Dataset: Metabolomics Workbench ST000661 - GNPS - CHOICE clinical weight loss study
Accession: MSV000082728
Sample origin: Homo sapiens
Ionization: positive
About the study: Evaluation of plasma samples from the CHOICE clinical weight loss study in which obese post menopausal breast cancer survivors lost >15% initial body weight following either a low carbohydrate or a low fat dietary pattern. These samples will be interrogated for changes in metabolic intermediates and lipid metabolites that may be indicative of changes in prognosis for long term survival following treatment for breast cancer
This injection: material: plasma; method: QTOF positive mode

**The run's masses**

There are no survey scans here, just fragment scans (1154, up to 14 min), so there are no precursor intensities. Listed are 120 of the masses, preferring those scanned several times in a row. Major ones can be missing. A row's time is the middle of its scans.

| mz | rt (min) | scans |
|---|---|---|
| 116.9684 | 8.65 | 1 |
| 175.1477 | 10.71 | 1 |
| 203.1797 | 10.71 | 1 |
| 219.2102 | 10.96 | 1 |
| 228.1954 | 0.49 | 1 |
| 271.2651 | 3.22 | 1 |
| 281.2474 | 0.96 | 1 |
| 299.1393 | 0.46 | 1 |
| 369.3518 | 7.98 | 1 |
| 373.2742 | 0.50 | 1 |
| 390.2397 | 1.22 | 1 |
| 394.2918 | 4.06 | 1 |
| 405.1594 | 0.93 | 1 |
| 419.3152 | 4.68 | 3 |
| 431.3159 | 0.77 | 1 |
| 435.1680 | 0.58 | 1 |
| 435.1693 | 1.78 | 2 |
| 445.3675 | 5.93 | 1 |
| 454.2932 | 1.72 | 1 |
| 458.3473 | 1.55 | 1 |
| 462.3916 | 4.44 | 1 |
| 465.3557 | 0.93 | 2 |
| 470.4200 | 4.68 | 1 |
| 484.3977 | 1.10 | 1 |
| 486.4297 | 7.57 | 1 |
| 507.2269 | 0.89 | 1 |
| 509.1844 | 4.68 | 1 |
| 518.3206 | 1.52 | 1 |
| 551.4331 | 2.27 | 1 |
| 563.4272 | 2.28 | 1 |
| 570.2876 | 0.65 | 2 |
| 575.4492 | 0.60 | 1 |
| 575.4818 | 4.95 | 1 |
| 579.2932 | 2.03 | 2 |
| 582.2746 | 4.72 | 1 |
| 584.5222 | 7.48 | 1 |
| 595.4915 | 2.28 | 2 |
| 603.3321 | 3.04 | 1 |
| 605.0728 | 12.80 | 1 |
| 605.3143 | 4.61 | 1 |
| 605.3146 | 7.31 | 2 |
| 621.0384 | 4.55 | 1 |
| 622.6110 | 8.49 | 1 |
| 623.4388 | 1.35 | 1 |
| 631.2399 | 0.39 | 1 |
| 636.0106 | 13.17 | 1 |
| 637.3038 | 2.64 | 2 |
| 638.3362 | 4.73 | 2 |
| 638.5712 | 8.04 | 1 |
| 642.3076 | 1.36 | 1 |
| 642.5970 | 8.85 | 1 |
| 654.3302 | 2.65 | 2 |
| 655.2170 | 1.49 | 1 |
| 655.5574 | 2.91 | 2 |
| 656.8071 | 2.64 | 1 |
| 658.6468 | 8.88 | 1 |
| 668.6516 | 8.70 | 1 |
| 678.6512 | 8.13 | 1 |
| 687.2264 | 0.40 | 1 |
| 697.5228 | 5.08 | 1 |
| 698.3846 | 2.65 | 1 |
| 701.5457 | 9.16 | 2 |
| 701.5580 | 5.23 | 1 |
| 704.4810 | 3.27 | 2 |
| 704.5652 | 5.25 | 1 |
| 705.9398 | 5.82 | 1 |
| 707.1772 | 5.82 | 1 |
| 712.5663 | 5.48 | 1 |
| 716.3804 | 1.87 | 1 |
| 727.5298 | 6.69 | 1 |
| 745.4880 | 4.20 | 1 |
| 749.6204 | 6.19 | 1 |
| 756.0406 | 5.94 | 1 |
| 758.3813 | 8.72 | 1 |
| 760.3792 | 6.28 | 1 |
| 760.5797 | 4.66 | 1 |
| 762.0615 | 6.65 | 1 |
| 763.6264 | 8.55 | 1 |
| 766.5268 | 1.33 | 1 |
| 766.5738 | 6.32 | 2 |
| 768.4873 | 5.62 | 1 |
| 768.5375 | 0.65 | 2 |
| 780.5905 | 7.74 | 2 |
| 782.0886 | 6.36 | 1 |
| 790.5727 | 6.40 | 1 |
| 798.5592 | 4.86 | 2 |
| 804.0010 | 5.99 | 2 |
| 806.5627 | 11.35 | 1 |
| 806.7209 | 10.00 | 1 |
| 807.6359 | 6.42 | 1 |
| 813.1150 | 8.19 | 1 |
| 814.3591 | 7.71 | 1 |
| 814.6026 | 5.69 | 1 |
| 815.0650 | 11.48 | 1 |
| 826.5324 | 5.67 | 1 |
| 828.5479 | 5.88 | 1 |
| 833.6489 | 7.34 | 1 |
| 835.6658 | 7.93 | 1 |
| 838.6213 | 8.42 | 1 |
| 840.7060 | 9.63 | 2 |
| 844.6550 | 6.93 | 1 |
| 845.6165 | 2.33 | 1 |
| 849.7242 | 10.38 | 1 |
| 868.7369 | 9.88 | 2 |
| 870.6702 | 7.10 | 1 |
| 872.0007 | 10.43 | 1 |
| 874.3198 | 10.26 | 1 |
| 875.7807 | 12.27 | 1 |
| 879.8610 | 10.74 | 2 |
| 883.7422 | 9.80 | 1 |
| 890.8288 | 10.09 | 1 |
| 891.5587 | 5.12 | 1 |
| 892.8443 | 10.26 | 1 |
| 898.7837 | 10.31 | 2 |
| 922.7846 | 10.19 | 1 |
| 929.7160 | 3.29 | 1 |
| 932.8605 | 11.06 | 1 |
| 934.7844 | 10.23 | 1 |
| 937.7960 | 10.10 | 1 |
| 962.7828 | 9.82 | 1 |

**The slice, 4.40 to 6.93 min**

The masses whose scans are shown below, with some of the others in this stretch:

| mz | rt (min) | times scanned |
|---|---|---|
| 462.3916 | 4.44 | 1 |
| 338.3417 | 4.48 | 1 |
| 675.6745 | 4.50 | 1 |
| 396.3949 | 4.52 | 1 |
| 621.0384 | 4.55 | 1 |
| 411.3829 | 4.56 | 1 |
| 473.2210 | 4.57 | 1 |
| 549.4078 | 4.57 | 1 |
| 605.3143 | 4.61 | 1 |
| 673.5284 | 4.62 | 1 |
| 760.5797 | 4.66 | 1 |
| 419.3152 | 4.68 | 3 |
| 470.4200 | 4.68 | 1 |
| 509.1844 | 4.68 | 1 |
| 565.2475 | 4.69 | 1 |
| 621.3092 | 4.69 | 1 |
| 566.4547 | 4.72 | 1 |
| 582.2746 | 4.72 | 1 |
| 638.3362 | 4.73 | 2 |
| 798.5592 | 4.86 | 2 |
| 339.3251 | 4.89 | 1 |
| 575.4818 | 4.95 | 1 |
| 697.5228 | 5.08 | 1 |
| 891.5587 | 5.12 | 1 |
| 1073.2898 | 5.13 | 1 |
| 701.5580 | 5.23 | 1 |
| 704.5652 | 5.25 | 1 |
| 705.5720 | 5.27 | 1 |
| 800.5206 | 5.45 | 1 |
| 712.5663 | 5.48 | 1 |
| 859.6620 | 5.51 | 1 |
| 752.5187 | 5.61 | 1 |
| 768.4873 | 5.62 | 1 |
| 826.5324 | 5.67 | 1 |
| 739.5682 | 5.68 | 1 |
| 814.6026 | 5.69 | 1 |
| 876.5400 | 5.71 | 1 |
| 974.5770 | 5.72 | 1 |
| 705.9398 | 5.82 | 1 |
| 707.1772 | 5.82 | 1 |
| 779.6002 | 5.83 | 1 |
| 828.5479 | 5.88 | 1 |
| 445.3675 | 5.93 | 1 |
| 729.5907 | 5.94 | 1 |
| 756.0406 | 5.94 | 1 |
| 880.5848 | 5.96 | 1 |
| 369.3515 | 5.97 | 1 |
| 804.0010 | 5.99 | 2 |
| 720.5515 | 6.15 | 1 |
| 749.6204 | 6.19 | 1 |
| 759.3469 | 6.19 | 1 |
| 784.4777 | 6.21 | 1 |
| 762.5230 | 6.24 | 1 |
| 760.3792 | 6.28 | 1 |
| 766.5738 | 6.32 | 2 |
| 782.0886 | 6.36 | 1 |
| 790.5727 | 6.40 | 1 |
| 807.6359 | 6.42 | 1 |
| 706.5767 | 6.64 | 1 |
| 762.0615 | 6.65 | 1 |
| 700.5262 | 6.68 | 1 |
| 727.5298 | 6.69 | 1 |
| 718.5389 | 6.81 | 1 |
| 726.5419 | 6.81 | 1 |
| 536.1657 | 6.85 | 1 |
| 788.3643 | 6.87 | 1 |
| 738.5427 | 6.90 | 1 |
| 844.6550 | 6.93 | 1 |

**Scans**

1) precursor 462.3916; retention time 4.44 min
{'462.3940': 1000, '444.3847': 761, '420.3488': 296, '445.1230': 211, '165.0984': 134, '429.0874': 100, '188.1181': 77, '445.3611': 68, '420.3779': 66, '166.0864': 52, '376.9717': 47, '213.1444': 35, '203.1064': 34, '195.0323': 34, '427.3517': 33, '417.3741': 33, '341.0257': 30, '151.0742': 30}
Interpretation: Tentative composition C29H52NO3+. (p = 0.66).
Peak formulas, by exact mass:
- 462.3940: C29H52NO3+ precursor
- 444.3847: C29H50NO2+ (loss of H2O)
- 420.3488: C26H46NO3+ (loss of C3H6)
- 417.3741: C28H49O2+ (loss of CH3NO)
- 203.1064: C13H15O2+
- 166.0864: C9H12NO2+

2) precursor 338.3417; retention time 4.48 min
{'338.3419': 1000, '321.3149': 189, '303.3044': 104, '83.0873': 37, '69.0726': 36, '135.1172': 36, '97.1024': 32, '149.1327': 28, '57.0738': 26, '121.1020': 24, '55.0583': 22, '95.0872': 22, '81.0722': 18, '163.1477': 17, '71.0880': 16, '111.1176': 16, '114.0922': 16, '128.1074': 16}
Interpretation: The ion is C22H44NO+. (p = 1.00). Likely class: Fatty Acyls.
Peak formulas, by exact mass:
- 338.3419: C22H44NO+ precursor
- 321.3149: C22H41O+ (loss of NH3)
- 303.3044: C22H39+ (loss of H2O + NH3)
- 163.1477: C12H19+
- 149.1327: C11H17+
- 135.1172: C10H15+
- 128.1074: C7H14NO+
- 121.1020: C9H13+
- 114.0922: C6H12NO+
- 111.1176: C8H15+
- 97.1024: C7H13+

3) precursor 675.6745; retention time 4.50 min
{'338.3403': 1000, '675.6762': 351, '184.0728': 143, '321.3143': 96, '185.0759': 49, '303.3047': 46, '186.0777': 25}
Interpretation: The ion is C44H87N2O2+. Another ion of the same compound would help confirm this.

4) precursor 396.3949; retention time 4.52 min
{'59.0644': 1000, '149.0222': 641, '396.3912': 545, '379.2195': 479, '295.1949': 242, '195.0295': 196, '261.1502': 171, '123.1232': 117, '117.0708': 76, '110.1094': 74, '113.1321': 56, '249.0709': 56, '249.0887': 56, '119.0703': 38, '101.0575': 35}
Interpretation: By mass alone: 117.0708 C9H9+, 113.1321 C8H17+. No formula scored well. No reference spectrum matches.

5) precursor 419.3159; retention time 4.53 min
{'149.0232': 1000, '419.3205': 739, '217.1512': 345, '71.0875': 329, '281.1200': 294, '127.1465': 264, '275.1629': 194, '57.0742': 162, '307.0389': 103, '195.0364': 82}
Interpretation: The ion is C26H43O4+. A better scan would help confirm this.

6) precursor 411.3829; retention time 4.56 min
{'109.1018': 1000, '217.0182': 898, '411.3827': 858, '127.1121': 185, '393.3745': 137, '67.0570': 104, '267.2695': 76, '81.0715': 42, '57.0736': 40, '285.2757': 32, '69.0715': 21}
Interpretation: Tentative composition C26H51O3+. (p = 0.58).
Peak formulas, by exact mass:
- 411.3827: C26H51O3+ precursor
- 393.3745: C26H49O2+ (loss of H2O)
- 267.2695: C18H35O+
- 127.1121: C8H15O+
- 109.1018: C8H13+

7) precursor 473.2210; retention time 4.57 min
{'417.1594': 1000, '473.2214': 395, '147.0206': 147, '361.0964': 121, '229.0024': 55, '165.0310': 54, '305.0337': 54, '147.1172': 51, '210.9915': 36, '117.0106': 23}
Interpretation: Precursor loses C4H8 to 417.1594. By mass alone: 147.1172 C11H15+. Candidate ion formulas, none certain: C23H39O6P2+ 0.23. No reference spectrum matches.

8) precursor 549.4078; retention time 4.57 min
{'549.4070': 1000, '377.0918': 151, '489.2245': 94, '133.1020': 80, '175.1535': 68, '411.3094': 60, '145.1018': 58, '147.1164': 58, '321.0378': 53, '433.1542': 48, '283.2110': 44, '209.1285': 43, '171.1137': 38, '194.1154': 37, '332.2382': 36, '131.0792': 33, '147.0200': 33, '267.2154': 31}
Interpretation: By mass alone: 147.1164 C11H15+, 145.1018 C11H13+, 133.1020 C10H13+. No formula scored well. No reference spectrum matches.

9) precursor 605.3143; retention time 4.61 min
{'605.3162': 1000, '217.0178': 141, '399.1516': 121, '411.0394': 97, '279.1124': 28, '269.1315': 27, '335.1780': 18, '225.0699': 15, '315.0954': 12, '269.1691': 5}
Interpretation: Tentatively Bis (2,4-di-tert-butylphenyl) pentaerythritol diphosphite, CC(C)(C)c1ccc(OP2OCC3(CO2)COP(Oc2ccc(C(C)(C)C)cc2C(C)(C)C)OC3)c(C(C)(C)C)c1 (C33H50O6P2, [M+H]+). (p = 0.54).
Structure candidates for C33H50O6P2 [M+H]+, most likely first:
- Bis (2,4-di-tert-butylphenyl) pentaerythritol diphosphite, CC(C)(C)c1ccc(OP2OCC3(CO2)COP(Oc2ccc(C(C)(C)C)cc2C(C)(C)C)OC3)c(C(C)(C)C)c1 0.54
- none of these 0.46
Peak formulas, by exact mass:
- 605.3162: C33H51O6P2+ precursor
- 399.1516: C19H29O5P2+
- 335.1780: C19H28O3P+
- 279.1124: C8H25O6P2+
- 217.0178: C8H11O3P2+

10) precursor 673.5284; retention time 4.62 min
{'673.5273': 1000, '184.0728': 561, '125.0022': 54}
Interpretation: C37H74N2O6P+; most likely C37H73N2O6P as [M+H]+. No structure assigned. (p = 1.00). Likely class: Sphingolipids.
Peak formulas, by exact mass:
- 673.5273: C37H74N2O6P+ precursor
- 184.0728: C5H15NO4P+

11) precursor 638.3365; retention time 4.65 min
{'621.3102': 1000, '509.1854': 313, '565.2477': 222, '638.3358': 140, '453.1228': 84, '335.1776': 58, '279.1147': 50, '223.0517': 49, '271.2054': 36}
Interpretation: Tentative composition C33H54NO7P2+. (p = 0.59).
Structure candidates for C33H50O7P2 [M+NH4]+, most likely first:
- CC(C)(C)c1ccc(OP2OCC3(CO2)COP(=O)(Oc2ccc(C(C)(C)C)cc2C(C)(C)C)OC3)c(C(C)(C)C)c1 0.39
- none of these 0.61
Peak formulas, by exact mass:
- 638.3358: C33H54NO7P2+ precursor
- 621.3102: C33H51O7P2+ (loss of NH3)
- 565.2477: C29H43O7P2+ (loss of C4H11N)
- 509.1854: C25H35O7P2+
- 453.1228: C21H27O7P2+
- 279.1147: C15H20O3P+
- 223.0517: C11H12O3P+

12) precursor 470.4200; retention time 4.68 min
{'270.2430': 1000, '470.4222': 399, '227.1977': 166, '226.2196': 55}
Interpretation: The ion is C28H56NO4+. (p = 0.99). Likely class: Fatty Acyls.
Structure candidates for C28H55NO4 [M+H]+, most likely first:
- 2-[dodecanoyl(2-hydroxyethyl)amino]ethyl dodecanoate, CCCCCCCCCCCC(=O)OCCN(CCO)C(=O)CCCCCCCCCCC 0.12
- none of these 0.88
Peak formulas, by exact mass:
- 470.4222: C28H56NO4+ precursor
- 270.2430: C16H32NO2+

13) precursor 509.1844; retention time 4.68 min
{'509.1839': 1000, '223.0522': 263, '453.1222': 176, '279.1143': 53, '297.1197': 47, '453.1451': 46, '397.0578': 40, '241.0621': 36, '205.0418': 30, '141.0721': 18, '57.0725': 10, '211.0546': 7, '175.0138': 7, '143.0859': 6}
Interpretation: Reads as metal adduct ion. (p = 0.66)

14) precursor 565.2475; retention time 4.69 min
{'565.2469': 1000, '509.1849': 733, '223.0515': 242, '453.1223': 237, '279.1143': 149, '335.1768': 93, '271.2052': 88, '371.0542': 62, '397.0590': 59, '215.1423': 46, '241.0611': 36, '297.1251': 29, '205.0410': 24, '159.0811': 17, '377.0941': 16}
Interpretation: Tentative composition C29H43O7P2+. (p = 0.58).
Peak formulas, by exact mass:
- 565.2469: C29H43O7P2+ precursor
- 509.1849: C25H35O7P2+ (loss of C4H8)
- 453.1223: C21H27O7P2+
- 397.0590: C17H19O7P2+
- 271.2052: C19H27O+
- 215.1423: C15H19O+

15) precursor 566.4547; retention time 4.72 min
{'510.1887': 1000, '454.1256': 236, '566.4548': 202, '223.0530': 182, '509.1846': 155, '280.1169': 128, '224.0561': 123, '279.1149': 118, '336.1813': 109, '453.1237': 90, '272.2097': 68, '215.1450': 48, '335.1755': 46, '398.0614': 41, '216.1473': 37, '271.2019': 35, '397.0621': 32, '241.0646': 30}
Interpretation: Tentative composition C30H65NO6P+.

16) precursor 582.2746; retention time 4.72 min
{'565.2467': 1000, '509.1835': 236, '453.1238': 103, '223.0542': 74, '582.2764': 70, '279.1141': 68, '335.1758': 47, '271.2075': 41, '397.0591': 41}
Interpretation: Tentative composition C29H46NO7P2+. (p = 0.59).
Peak formulas, by exact mass:
- 582.2764: C29H46NO7P2+ precursor
- 565.2467: C29H43O7P2+ (loss of NH3)
- 509.1835: C25H35O7P2+ (loss of C4H11N)
- 453.1238: C21H27O7P2+
- 397.0591: C17H19O7P2+
- 271.2075: C19H27O+

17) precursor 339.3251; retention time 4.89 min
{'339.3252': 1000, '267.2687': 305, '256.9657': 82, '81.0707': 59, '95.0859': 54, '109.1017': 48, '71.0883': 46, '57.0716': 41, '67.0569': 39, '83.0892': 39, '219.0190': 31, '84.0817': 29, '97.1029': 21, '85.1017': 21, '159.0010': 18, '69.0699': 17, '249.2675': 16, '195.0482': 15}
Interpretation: The ion is C22H43O2+. (p = 0.97).
Peak formulas, by exact mass:
- 339.3252: C22H43O2+ precursor
- 267.2687: C18H35O+ (loss of C4H8O)
- 109.1017: C8H13+
- 95.0859: C7H11+
- 85.1017: C6H13+
- 81.0707: C6H9+
- 69.0699: C5H9+

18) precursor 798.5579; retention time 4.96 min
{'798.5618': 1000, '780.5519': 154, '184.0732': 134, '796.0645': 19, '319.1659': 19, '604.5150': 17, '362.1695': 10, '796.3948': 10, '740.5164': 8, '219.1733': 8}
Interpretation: A weak lead: PC 36:4;O, C44H80NO9P, [M+H]+. A better scan would help confirm this. (p = 0.69).
Peak formulas, by exact mass:
- 798.5618: C44H81NO9P+ precursor
- 780.5519: C44H79NO8P+ (loss of H2O)
- 319.1659: C15H28O5P+
- 184.0732: C5H15NO4P+

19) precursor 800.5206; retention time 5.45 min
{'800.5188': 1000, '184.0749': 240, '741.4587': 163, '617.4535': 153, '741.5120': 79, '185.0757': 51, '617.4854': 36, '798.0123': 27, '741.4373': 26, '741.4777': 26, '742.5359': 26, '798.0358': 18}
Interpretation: Fragments are those of a phosphatidylcholine. Mass fits PC 38:9, C46H74NO8P, as [M+H]+.
Peak formulas, by exact mass:
- 800.5188: C46H75NO8P+ precursor
- 741.5120: C44H72NO6P+•
- 741.4777: C43H68NO7P+•
- 184.0749: C5H15NO4P+

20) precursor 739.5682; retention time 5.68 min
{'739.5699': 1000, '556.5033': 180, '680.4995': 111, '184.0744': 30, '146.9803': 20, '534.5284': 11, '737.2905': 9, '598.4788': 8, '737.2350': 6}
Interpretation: C40H81N2NaO6P+; most likely C40H81N2O6P as [M+Na]+. No structure assigned. (p = 0.95). Likely class: Sphingolipids.
Peak formulas, by exact mass:
- 739.5699: C40H81N2NaO6P+ precursor
- 680.4995: C37H72NNaO6P+ (loss of C3H9N)

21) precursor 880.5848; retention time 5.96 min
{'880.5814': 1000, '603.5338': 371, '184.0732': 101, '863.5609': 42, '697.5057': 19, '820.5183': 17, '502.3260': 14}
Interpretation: Precursor ion composition C45H87NO13P+; no structure assigned.
Peak formulas, by exact mass:
- 603.5338: C39H71O4+
- 184.0732: C5H15NO4P+

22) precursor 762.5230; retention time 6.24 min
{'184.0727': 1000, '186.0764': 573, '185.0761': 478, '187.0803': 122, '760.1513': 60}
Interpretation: A weak lead: SM 38:8;O3, C43H73N2O7P, [M+H]+. What was isolated is the M+1 isotope of that ion. (p = 0.59)

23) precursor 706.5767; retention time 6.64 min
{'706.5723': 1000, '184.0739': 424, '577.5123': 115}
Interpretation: C39H81NO7P+; most likely C39H80NO7P as [M+H]+. No structure assigned. (p = 0.81). Likely class: Glycerophospholipids. A better scan would help confirm this.
Peak formulas, by exact mass:
- 706.5723: C39H81NO7P+ precursor
- 184.0739: C5H15NO4P+

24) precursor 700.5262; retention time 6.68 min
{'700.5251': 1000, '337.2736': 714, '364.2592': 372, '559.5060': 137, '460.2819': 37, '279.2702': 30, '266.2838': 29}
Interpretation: The ion is C39H75NO7P+. (p = 1.00). Likely class: Glycerophospholipids.
Peak formulas, by exact mass:
- 700.5251: C39H75NO7P+ precursor
- 460.2819: C23H43NO6P+
- 337.2736: C21H37O3+
- 279.2702: C19H35O+
- 266.2838: C18H36N+

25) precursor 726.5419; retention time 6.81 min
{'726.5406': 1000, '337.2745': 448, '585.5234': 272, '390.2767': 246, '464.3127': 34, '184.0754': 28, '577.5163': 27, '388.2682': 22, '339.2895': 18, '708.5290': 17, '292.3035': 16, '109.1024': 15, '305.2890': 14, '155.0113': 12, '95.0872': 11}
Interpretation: The ion is C41H77NO7P+. (p = 0.99). Likely class: Glycerophospholipids.
Peak formulas, by exact mass:
- 726.5406: C41H77NO7P+ precursor
- 585.5234: C39H69O3+
- 464.3127: C23H47NO6P+
- 390.2767: C20H41NO4P+
- 337.2745: C21H37O3+
- 184.0754: C12H10NO+

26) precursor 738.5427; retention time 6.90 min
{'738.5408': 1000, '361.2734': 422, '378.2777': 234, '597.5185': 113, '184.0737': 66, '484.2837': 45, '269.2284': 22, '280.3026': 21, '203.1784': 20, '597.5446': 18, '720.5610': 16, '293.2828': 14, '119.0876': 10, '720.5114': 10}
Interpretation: The ion is C42H77NO7P+. (p = 1.00).
Peak formulas, by exact mass:
- 738.5408: C42H77NO7P+ precursor
- 484.2837: C25H43NO6P+
- 361.2734: C23H37O3+
- 269.2284: C20H29+
- 184.0737: C5H15NO4P+

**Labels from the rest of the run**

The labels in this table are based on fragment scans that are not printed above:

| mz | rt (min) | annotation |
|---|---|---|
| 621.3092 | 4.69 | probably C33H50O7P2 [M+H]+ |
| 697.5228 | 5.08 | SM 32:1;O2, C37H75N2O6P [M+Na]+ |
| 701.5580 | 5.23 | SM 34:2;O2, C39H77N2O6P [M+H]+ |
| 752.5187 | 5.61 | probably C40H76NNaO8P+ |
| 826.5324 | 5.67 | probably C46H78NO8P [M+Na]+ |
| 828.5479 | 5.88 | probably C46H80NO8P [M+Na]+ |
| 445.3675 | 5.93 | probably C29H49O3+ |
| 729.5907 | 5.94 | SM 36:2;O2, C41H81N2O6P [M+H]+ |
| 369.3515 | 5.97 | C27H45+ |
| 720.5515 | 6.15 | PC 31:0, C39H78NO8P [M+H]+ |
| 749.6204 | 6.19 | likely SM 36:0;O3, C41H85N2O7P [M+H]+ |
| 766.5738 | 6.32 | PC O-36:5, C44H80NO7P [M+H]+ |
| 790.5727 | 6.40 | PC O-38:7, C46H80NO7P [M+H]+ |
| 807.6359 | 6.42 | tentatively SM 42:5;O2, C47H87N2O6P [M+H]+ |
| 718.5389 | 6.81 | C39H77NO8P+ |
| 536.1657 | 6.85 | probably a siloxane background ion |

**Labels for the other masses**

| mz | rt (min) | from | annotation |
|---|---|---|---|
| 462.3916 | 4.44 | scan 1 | tentatively C29H52NO3+ |
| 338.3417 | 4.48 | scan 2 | C22H44NO+ |
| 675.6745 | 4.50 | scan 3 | probably C44H87N2O2+ |
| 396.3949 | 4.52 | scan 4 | not assigned |
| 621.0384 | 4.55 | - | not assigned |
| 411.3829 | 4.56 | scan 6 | tentatively C26H51O3+ |
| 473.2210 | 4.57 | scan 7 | not assigned |
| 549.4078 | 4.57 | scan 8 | not assigned |
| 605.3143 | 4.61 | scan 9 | tentatively Bis (2,4-di-tert-butylphenyl) pentaerythritol diphosphite, C33H50O6P2 [M+H]+, usually a lab contaminant |
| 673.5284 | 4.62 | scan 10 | probably C37H73N2O6P [M+H]+ |
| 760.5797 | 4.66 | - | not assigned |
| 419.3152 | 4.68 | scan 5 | probably C26H43O4+ |
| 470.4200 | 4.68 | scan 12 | C28H56NO4+ |
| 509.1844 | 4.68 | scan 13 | probably a metal adduct ion |
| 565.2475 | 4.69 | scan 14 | tentatively C29H43O7P2+ |
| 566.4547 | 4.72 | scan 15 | tentatively C30H65NO6P+ |
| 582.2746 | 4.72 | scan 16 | tentatively C29H46NO7P2+ |
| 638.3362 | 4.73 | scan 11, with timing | probably [M+NH4]+ of the molecule that gives 621.3092 (C33H50O7P2) |
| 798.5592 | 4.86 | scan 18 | tentatively PC 36:4;O, C44H80NO9P [M+H]+ |
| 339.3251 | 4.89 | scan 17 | C22H43O2+ |
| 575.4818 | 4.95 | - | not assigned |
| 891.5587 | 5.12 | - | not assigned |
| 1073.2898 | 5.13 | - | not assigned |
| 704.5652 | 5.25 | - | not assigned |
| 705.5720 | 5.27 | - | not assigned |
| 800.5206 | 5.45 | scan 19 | PC 38:9, C46H74NO8P [M+H]+ |
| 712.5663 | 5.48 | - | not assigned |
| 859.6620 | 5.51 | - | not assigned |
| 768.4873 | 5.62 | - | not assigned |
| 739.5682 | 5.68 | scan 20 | probably C40H81N2O6P [M+Na]+ |
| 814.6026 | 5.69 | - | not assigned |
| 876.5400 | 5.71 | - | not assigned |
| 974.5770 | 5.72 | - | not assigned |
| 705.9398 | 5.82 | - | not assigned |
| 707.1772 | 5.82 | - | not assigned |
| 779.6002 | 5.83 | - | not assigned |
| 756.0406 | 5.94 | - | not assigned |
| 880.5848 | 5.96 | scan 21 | C45H87NO13P+ |
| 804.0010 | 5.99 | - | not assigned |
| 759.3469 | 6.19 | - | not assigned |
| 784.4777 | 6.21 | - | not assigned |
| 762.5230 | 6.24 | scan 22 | perhaps an isotope peak of C43H74N2O7P+ |
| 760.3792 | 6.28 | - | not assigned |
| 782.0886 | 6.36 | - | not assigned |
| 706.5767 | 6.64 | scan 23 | probably C39H80NO7P [M+H]+ |
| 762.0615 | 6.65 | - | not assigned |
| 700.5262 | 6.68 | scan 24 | C39H75NO7P+ |
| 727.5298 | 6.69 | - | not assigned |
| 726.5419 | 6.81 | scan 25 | C41H77NO7P+ |
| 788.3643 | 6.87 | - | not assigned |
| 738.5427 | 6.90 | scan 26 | C42H77NO7P+ |
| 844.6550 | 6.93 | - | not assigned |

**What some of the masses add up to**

- At 4.69 min, 2 masses probably come from one molecule, C33H50O7P2: 621.3092 [M+H]+ and 638.3362 [M+NH4]+.